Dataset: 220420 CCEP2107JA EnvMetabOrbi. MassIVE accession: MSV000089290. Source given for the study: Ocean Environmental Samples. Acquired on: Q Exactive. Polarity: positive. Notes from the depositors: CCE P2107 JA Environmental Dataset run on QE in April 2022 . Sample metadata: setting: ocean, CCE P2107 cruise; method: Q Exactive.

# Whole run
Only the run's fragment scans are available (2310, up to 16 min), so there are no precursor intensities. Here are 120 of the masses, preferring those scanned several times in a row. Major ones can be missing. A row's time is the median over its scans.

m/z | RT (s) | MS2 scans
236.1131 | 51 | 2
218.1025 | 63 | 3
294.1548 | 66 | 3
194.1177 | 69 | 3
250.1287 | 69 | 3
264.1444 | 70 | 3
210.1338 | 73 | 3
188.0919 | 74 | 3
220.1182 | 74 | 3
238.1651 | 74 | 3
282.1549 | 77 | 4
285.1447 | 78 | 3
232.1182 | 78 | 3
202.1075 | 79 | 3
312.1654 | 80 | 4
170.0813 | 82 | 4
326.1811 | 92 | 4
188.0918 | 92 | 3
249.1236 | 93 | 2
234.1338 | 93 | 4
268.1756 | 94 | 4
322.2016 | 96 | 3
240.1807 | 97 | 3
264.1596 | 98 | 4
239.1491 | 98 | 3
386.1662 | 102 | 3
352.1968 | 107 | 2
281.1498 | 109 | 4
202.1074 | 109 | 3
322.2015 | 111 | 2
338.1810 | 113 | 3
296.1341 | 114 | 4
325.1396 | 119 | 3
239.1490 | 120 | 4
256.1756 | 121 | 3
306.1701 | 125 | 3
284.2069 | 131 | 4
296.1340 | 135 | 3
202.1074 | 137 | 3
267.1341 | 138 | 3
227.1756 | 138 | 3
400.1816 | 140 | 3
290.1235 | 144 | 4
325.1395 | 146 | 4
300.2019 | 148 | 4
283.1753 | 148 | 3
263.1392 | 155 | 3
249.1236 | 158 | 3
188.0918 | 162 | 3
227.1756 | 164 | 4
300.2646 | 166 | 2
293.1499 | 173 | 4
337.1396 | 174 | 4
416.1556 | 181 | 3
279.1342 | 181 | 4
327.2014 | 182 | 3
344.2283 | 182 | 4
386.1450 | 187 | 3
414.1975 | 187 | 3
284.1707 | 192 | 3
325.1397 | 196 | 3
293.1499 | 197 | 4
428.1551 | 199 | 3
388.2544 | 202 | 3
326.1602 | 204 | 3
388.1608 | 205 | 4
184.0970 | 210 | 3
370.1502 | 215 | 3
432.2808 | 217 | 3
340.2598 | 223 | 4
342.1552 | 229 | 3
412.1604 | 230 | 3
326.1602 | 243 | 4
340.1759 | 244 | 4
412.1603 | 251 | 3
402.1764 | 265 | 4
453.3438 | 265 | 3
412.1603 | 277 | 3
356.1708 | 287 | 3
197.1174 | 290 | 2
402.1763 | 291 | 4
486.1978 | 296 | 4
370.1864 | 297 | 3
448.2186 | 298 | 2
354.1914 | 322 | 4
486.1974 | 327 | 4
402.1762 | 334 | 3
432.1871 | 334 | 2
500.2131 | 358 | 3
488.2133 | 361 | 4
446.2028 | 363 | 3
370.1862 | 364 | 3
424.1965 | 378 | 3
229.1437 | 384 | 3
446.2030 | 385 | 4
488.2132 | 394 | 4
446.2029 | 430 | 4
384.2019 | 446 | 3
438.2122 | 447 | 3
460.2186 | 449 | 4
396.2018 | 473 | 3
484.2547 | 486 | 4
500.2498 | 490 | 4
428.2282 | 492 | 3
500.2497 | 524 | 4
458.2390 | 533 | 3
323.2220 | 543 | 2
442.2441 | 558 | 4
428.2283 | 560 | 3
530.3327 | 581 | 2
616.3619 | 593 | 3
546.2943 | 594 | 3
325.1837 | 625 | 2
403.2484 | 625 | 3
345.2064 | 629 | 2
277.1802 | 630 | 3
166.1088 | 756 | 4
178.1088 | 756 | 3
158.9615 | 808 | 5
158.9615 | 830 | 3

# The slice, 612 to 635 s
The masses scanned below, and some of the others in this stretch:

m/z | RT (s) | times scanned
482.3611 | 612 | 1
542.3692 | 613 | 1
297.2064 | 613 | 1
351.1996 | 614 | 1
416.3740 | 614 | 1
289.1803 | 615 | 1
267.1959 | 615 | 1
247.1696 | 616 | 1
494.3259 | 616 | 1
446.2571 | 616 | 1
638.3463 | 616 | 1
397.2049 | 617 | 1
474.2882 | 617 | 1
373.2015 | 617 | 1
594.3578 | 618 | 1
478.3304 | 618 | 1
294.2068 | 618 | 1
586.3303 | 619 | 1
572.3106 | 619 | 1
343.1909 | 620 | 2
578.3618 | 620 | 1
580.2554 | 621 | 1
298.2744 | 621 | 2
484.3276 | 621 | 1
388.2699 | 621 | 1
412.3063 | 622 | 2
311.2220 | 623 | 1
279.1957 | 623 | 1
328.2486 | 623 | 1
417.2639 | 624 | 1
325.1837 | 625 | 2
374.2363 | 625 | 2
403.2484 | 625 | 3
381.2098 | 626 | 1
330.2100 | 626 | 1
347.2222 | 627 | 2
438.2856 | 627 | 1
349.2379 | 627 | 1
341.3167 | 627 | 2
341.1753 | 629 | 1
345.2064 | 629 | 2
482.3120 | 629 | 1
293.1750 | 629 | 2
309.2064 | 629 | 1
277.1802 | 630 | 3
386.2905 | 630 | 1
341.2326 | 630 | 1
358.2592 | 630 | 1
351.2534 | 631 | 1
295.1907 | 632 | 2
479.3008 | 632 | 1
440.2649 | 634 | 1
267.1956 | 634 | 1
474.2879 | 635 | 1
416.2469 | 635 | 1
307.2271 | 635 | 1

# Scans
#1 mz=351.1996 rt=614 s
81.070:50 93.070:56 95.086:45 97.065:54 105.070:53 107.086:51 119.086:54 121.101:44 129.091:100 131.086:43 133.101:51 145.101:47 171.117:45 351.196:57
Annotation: Tentative formulas, best first: C20H31O3S+, score 0.69. Assuming C20H31O3S+: assigned product ions: 171.117 C13H15+, 145.101 C11H13+, 133.101 C10H13+, 131.086 C10H11+, 129.091 C7H13O2+, 121.101 C9H13+, 119.086 C9H11+, 107.086 C8H11+, 105.070 C8H9+, 97.065 C6H9O+, 95.086 C7H11+, 93.070 C7H9+, 81.070 C6H9+.

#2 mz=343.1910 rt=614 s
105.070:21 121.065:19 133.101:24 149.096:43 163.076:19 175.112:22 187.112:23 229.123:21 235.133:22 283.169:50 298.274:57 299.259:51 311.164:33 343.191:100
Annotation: Tentative composition C21H27O4+.
Annotated peaks:
105.070 C8H9+
121.065 C8H9O+
133.101 C10H13+
149.096 C10H13O+
163.076 C10H11O2+
175.112 C12H15O+
187.112 C13H15O+
229.123 C15H17O2+
235.133 C14H19O3+
283.169 C19H23O2+
311.164 C20H23O3+
343.191 precursor

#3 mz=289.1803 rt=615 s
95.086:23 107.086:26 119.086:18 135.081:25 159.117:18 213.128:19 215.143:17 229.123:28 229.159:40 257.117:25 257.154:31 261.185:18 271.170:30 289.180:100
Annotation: Ion formula C18H25O3+; adduct and structure open.
Annotated peaks:
95.086 C7H11+
107.086 C8H11+
119.086 C9H11+
135.081 C9H11O+
159.117 C12H15+
213.128 C15H17O+
215.143 C15H19O+
229.123 C15H17O2+
229.159 C16H21O+
257.154 C17H21O2+
261.185 C17H25O2+
271.170 C18H23O2+
289.180 precursor

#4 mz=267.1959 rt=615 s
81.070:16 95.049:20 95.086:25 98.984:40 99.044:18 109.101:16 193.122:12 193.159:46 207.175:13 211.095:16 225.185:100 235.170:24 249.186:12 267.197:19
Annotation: Ion formula C16H27O3+; adduct and structure open.
Annotated peaks:
81.070 C6H9+
95.049 C6H7O+
95.086 C7H11+
99.044 C5H7O2+
109.101 C8H13+
193.122 C12H17O2+
193.159 C13H21O+
207.175 C14H23O+
225.185 C14H25O2+
235.170 C15H23O2+
249.186 C16H25O2+
267.197 precursor

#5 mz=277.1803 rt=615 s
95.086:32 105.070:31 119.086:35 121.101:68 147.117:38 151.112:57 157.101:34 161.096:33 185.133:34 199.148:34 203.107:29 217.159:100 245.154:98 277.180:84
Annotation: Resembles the [M+H-H2O]+ spectrum of 12,15-dihydroxy-7-methyl-8-oxabicyclo[11.3.0]hexadeca-2,10-dien-9-one (CC1CCCC=CC2CC(O)CC2C(O)C=CC(=O)O1, m/z 263.1642); the precursor differs by +CH2. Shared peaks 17, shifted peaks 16. Ion formula C17H25O3+. The formula is firmer than the structure.
Annotated peaks:
95.086 C7H11+
105.070 C8H9+
119.086 C9H11+
121.101 C9H13+
147.117 C11H15+
151.112 C10H15O+
157.101 C12H13+
161.096 C11H13O+
185.133 C14H17+
199.148 C15H19+
203.107 C13H15O2+
217.159 C15H21O+
245.154 C16H21O2+
277.180 precursor

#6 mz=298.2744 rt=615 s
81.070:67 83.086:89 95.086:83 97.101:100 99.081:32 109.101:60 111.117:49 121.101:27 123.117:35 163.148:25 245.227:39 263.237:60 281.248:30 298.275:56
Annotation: Ion formula C18H36NO2+; adduct and structure open.
Annotated peaks:
81.070 C6H9+
83.086 C6H11+
95.086 C7H11+
97.101 C7H13+
99.081 C6H11O+
109.101 C8H13+
111.117 C8H15+
121.101 C9H13+
123.117 C9H15+
163.148 C12H19+
245.227 C18H29+
263.237 C18H31O+
281.248 C18H33O2+
298.275 precursor

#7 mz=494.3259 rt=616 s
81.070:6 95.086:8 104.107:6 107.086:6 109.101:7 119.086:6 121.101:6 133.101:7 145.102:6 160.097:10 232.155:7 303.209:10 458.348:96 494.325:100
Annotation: Mass differences fit HCl to 458.348. Small ions: 160.097 C7H14NO3+, 145.102 C11H13+, 133.101 C10H13+, 121.101 C9H13+, 119.086 C9H11+, 109.101 C8H13+, 107.086 C8H11+, 104.107 C5H14NO+, 95.086 C7H11+, 81.070 C6H9+.

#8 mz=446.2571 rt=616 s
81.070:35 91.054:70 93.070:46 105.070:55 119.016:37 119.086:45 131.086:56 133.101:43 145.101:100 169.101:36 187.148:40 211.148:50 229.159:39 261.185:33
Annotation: Small ions: 169.101 C13H13+, 145.101 C11H13+, 133.101 C10H13+, 131.086 C10H11+, 119.086 C9H11+, 105.070 C8H9+, 93.070 C7H9+, 91.054 C7H7+, 81.070 C6H9+. Tentative formulas, best first: C22H40NO6S+, score 0.48; C25H37ClN3O2+, score 0.09.

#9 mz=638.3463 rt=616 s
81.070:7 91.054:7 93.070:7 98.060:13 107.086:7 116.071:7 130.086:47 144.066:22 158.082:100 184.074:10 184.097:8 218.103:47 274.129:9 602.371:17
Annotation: Mass differences fit HCl to 602.371. Small ions: 158.082 C7H12NO3+, 144.066 C6H10NO3+, 130.086 C6H12NO2+, 116.071 C5H10NO2+, 107.086 C8H11+, 98.060 C5H8NO+, 93.070 C7H9+, 91.054 C7H7+, 81.070 C6H9+. Tentative formulas, best first: C33H53NO9P+, score 0.49.

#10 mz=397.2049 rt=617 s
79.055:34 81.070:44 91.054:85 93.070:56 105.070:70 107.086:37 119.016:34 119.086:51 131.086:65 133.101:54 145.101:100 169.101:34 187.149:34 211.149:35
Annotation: Tentative composition C21H33O5S+.
Annotated peaks:
79.055 C6H7+
81.070 C6H9+
91.054 C7H7+
93.070 C7H9+
105.070 C8H9+
107.086 C8H11+
119.016 C4H7O2S+
119.086 C9H11+
131.086 C10H11+
133.101 C10H13+
145.101 C11H13+
169.101 C13H13+
187.149 C14H19+
211.149 C16H19+

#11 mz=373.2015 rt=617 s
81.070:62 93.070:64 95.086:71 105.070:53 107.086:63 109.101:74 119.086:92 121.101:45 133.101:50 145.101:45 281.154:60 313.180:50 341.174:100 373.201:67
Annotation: Ion formula C22H29O5+; adduct and structure open. This scan alone may not settle the call.
Annotated peaks:
81.070 C6H9+
93.070 C7H9+
95.086 C7H11+
105.070 C8H9+
107.086 C8H11+
109.101 C8H13+
119.086 C9H11+
121.101 C9H13+
133.101 C10H13+
145.101 C11H13+
281.154 C19H21O2+
313.180 C20H25O3+
341.174 C21H25O4+
373.201 precursor

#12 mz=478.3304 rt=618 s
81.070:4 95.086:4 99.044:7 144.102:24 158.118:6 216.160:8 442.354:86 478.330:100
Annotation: Mass differences fit HCl to 442.354. Small ions: 158.118 C8H16NO2+, 144.102 C7H14NO2+, 99.044 C5H7O2+.

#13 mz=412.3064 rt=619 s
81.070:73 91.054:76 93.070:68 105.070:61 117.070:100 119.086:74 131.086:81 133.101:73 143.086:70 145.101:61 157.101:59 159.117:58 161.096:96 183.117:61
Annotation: Ion formula C23H42NO5+; adduct and structure open.
Annotated peaks:
81.070 C6H9+
91.054 C7H7+
93.070 C7H9+
105.070 C8H9+
117.070 C9H9+
119.086 C9H11+
131.086 C10H11+
133.101 C10H13+
143.086 C11H11+
145.101 C11H13+
157.101 C12H13+
159.117 C12H15+
161.096 C11H13O+
183.117 C14H15+

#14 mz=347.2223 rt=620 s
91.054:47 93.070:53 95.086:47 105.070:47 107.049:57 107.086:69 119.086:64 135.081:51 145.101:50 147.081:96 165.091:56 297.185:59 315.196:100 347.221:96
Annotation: Ion formula C21H31O4+; adduct and structure open.
Annotated peaks:
91.054 C7H7+
93.070 C7H9+
95.086 C7H11+
105.070 C8H9+
107.049 C7H7O+
107.086 C8H11+
119.086 C9H11+
135.081 C9H11O+
145.101 C11H13+
147.081 C10H11O+
165.091 C10H13O2+
297.185 C20H25O2+
315.196 C20H27O3+
347.221 precursor

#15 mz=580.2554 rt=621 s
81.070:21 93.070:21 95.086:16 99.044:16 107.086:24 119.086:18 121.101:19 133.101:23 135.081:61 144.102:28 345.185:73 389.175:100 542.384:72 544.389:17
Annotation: Small ions: 144.102 C7H14NO2+, 135.081 C9H11O+, 133.101 C10H13+, 121.101 C9H13+, 119.086 C9H11+, 107.086 C8H11+, 99.044 C5H7O2+, 95.086 C7H11+, 93.070 C7H9+, 81.070 C6H9+.

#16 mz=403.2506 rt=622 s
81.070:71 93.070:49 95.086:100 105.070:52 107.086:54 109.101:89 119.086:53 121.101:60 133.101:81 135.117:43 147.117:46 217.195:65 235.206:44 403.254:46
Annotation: Small ions: 147.117 C11H15+, 135.117 C10H15+, 133.101 C10H13+, 121.101 C9H13+, 119.086 C9H11+, 109.101 C8H13+, 107.086 C8H11+, 105.070 C8H9+, 95.086 C7H11+, 93.070 C7H9+, 81.070 C6H9+. Tentative formulas, best first: C21H39O5S+, score 0.08.

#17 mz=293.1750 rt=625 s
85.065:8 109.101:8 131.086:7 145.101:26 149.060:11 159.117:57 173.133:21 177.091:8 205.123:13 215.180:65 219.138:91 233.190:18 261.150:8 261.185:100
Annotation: Ion formula C17H25O4+; adduct and structure open.
Annotated peaks:
85.065 C5H9O+
109.101 C8H13+
131.086 C10H11+
145.101 C11H13+
149.060 C9H9O2+
159.117 C12H15+
173.133 C13H17+
177.091 C11H13O2+
205.123 C13H17O2+
215.180 C16H23+
219.138 C14H19O2+

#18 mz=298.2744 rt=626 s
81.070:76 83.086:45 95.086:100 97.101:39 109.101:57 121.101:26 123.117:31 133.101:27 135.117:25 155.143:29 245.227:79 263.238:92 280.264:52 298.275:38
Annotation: Ion formula C18H36NO2+; adduct and structure open.
Annotated peaks:
81.070 C6H9+
83.086 C6H11+
95.086 C7H11+
97.101 C7H13+
109.101 C8H13+
121.101 C9H13+
123.117 C9H15+
133.101 C10H13+
135.117 C10H15+
155.143 C10H19O+
245.227 C18H29+
263.238 C18H31O+
280.264 C18H34NO+
298.275 precursor

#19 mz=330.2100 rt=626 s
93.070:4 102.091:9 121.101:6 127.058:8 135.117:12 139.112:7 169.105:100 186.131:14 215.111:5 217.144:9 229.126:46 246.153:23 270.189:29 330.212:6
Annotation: C17H32NO3S+; most likely C17H31NO3S as [M+H]+. No structure assigned. Likely class: Carboxylic acids and derivatives.
Annotated peaks:
93.070 C7H9+
102.091 C5H12NO+
121.101 C9H13+
127.058 C7H11S+
135.117 C10H15+
139.112 C9H15O+
169.105 C10H17S+
186.131 C10H20NS+
215.111 C11H19O2S+
229.126 C12H21O2S+
246.153 C12H24NO2S+
270.189 C15H28NOS+
330.212 precursor

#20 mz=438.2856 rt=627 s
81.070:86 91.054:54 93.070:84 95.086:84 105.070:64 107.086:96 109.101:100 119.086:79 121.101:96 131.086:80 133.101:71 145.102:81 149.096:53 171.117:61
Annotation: C24H40NO6+; most likely C24H36O6 as [M+NH4]+. No structure assigned.
Annotated peaks:
81.070 C6H9+
91.054 C7H7+
93.070 C7H9+
95.086 C7H11+
105.070 C8H9+
107.086 C8H11+
109.101 C8H13+
119.086 C9H11+
121.101 C9H13+
131.086 C10H11+
133.101 C10H13+
145.102 C11H13+
149.096 C10H13O+
171.117 C13H15+

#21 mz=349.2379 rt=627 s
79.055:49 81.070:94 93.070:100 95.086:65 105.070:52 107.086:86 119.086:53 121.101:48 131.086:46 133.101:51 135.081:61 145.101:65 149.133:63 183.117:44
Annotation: C21H33O4+; most likely C21H32O4 as [M+H]+. No structure assigned.
Annotated peaks:
79.055 C6H7+
81.070 C6H9+
93.070 C7H9+
95.086 C7H11+
105.070 C8H9+
107.086 C8H11+
119.086 C9H11+
121.101 C9H13+
131.086 C10H11+
133.101 C10H13+
135.081 C9H11O+
145.101 C11H13+
149.133 C11H17+
183.117 C14H15+

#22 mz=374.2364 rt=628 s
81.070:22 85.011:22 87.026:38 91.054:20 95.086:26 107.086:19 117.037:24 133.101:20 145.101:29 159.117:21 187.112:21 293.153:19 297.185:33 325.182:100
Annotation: Tentative composition C19H36NO4S+. This scan alone may not settle the call.
Annotated peaks:
81.070 C6H9+
85.011 C4H5S+
87.026 C4H7S+
91.054 C7H7+
95.086 C7H11+
107.086 C8H11+
117.037 C5H9OS+
133.101 C10H13+
145.101 C11H13+
159.117 C12H15+
187.112 C13H15O+

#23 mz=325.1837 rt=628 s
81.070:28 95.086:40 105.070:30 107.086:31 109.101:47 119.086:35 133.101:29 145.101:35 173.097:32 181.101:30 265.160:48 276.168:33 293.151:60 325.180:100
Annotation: Small ions: 145.101 C11H13+, 133.101 C10H13+, 119.086 C9H11+, 109.101 C8H13+, 107.086 C8H11+, 105.070 C8H9+, 95.086 C7H11+, 81.070 C6H9+.

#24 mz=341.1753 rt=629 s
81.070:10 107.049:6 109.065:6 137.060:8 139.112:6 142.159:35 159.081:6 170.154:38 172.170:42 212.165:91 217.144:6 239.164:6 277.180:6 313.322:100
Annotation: Small ions: 172.170 C10H22NO+, 170.154 C10H20NO+, 142.159 C9H20N+, 139.112 C9H15O+, 137.060 C8H9O2+, 109.065 C7H9O+, 107.049 C7H7O+, 81.070 C6H9+.

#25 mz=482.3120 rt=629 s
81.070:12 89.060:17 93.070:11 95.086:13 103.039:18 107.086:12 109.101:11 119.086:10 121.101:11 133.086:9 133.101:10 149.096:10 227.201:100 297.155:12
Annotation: Tentative composition C26H44NO7+.
Annotated peaks:
81.070 C6H9+
93.070 C7H9+
95.086 C7H11+
103.039 C4H7O3+
107.086 C8H11+
109.101 C8H13+
119.086 C9H11+
121.101 C9H13+
133.101 C10H13+
149.096 C10H13O+
227.201 C14H27O2+

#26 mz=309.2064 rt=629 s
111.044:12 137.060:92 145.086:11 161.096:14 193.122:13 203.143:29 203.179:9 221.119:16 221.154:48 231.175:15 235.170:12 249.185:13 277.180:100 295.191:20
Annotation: Ion formula C18H29O4+; adduct and structure open.
Annotated peaks:
111.044 C6H7O2+
137.060 C8H9O2+
145.086 C7H13O3+
161.096 C11H13O+
193.122 C12H17O2+
203.143 C14H19O+
203.179 C15H23+
221.154 C14H21O2+
231.175 C16H23O+
235.170 C15H23O2+
249.185 C16H25O2+
277.180 C17H25O3+
295.191 C17H27O4+

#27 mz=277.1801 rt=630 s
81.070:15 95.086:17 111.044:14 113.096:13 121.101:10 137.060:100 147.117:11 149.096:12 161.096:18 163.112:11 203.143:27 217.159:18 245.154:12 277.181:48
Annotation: Ion formula C17H25O3+; adduct and structure open.
Annotated peaks:
81.070 C6H9+
95.086 C7H11+
111.044 C6H7O2+
113.096 C7H13O+
121.101 C9H13+
137.060 C8H9O2+
147.117 C11H15+
149.096 C10H13O+
161.096 C11H13O+
163.112 C11H15O+
203.143 C14H19O+
217.159 C15H21O+
245.154 C16H21O2+
277.181 precursor

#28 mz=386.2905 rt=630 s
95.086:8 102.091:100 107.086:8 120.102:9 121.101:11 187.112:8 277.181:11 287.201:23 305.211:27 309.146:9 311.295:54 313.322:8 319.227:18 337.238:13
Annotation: Ion formula C21H40NO5+; adduct and structure open.
Annotated peaks:
95.086 C7H11+
107.086 C8H11+
121.101 C9H13+
187.112 C13H15O+
287.201 C19H27O2+
305.211 C19H29O3+
311.295 C20H39O2+
319.227 C20H31O3+
337.238 C20H33O4+

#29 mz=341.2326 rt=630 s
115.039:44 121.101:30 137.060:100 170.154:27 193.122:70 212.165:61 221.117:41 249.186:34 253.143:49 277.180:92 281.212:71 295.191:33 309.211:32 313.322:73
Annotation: C19H33O5+; most likely C19H32O5 as [M+H]+. No structure assigned.
Annotated peaks:
115.039 C5H7O3+
121.101 C9H13+
137.060 C8H9O2+
193.122 C12H17O2+
249.186 C16H25O2+
253.143 C14H21O4+
277.180 C17H25O3+
295.191 C17H27O4+

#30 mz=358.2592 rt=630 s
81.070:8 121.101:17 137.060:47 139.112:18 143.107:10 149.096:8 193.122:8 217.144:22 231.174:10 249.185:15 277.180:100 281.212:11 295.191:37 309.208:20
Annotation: Elutes with scan 29, and the two masses fit one molecule, C19H32O5, as [M+H]+ there and [M+NH4]+ here. The ion is then C19H36NO5+.
Chance of each structure for C19H32O5 [M+NH4]+:
COC(=O)CCCCCCCCCCC1(OC)OC(=O)C(C)=C1C: 0.38
not listed: 0.62
Annotated peaks:
81.070 C6H9+
121.101 C9H13+
137.060 C8H9O2+
139.112 C9H15O+
143.107 C8H15O2+
149.096 C10H13O+
193.122 C12H17O2+
217.144 C11H21O4+
231.174 C16H23O+
249.185 C16H25O2+
277.180 C17H25O3+
281.212 C17H29O3+
295.191 C17H27O4+

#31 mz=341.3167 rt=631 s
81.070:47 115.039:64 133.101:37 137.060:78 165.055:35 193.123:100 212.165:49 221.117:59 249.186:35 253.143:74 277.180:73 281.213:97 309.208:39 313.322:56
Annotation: Ion formula C20H41N2O2+; adduct and structure open. This scan alone may not settle the call.

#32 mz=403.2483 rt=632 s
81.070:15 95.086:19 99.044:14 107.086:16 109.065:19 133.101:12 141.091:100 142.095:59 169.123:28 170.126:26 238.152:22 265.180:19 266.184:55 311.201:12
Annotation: Ion formula C24H35O5+; adduct and structure open.
Chance of each structure for C24H34O5 [M+H]+:
Clascoterone, CCC(=O)OC1(C(=O)CO)CCC2C3CCC4=CC(=O)CCC4(C)C3CCC21C: 0.06
Telocinobufagin, CC12CCC(O)CC1(O)CCC1C2CCC2(C)C(c3ccc(=O)oc3)CCC12O: 0.04
not listed: 0.90
Annotated peaks:
81.070 C6H9+
95.086 C7H11+
99.044 C5H7O2+
107.086 C8H11+
109.065 C7H9O+
133.101 C10H13+
141.091 C8H13O2+
169.123 C10H17O2+
265.180 C16H25O3+
311.201 C21H27O2+

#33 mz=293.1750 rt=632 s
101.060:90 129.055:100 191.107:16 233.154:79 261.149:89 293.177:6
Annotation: C17H25O4+; most likely C17H24O4 as [M+H]+. No structure assigned.
Chance of each structure for C17H24O4 [M+H]+:
COC(=O)CCCC(=O)c1cc(C(C)C)c(OC)cc1C: 0.11
methyl 5-(4-ethoxy-2,3,6-trimethylphenyl)-5-oxopentanoate, CCOc1cc(C)c(C(=O)CCCC(=O)OC)c(C)c1C: 0.06
not listed: 0.83
Annotated peaks:
101.060 C5H9O2+
129.055 C6H9O3+
191.107 C12H15O2+
233.154 C15H21O2+
261.149 C16H21O3+
293.177 precursor

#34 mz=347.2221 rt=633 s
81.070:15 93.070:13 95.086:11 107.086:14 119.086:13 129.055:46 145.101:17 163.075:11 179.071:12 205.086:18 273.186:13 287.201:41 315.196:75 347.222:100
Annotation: C21H31O4+; most likely C21H30O4 as [M+H]+. No structure assigned.
Annotated peaks:
81.070 C6H9+
93.070 C7H9+
95.086 C7H11+
107.086 C8H11+
119.086 C9H11+
129.055 C6H9O3+
145.101 C11H13+
163.075 C10H11O2+
179.071 C10H11O3+
205.086 C12H13O3+
273.186 C18H25O2+
287.201 C19H27O2+
315.196 C20H27O3+
347.222 precursor

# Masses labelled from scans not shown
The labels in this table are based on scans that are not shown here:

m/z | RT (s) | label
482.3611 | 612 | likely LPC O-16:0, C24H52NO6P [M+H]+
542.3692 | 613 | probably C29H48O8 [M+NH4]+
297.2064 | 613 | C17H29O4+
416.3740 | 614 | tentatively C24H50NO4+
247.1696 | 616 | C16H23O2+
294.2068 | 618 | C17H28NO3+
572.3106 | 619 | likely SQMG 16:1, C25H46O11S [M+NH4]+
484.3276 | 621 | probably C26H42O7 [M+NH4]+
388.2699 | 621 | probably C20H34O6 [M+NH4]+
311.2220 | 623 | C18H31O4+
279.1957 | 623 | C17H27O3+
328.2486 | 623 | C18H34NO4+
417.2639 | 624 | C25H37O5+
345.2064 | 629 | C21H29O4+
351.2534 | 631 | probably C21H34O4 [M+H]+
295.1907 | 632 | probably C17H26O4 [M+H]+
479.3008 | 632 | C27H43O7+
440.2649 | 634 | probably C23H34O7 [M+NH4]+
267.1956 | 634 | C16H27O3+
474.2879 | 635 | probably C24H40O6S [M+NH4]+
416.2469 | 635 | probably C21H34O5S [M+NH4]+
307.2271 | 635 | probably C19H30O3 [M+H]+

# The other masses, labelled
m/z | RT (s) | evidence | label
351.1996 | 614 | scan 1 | unassigned
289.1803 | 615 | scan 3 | C18H25O3+
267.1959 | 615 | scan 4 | C16H27O3+
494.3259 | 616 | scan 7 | unassigned
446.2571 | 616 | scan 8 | unassigned
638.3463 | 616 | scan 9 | unassigned
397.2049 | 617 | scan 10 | tentatively C21H33O5S+
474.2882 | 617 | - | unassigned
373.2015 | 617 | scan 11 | probably C22H29O5+
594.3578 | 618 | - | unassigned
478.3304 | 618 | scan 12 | unassigned
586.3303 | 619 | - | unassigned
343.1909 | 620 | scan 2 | tentatively C21H27O4+
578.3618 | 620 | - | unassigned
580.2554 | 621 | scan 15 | unassigned
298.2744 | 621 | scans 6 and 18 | C18H36NO2+
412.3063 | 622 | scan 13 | C23H42NO5+
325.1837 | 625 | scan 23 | unassigned
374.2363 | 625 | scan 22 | tentatively C19H36NO4S+
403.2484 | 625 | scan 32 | C24H35O5+
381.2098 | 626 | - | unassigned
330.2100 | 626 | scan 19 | probably C17H31NO3S [M+H]+
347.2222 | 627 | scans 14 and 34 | probably C21H30O4 [M+H]+
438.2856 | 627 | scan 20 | probably C24H36O6 [M+NH4]+
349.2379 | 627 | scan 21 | probably C21H32O4 [M+H]+
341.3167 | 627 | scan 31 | probably C20H41N2O2+
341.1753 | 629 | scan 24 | unassigned
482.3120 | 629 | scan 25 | tentatively C26H44NO7+
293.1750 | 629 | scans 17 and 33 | probably C17H24O4 [M+H]+
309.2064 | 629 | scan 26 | C18H29O4+
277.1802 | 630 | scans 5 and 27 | C17H25O3+
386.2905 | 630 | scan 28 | C21H40NO5+
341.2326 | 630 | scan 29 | probably C19H32O5 [M+H]+
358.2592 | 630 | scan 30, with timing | probably [M+NH4]+ of the molecule that gives 341.2326 (C19H32O5)

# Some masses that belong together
- At 630 s, 2 masses probably come from one molecule, C19H32O5: 341.2326 [M+H]+ and 358.2592 [M+NH4]+.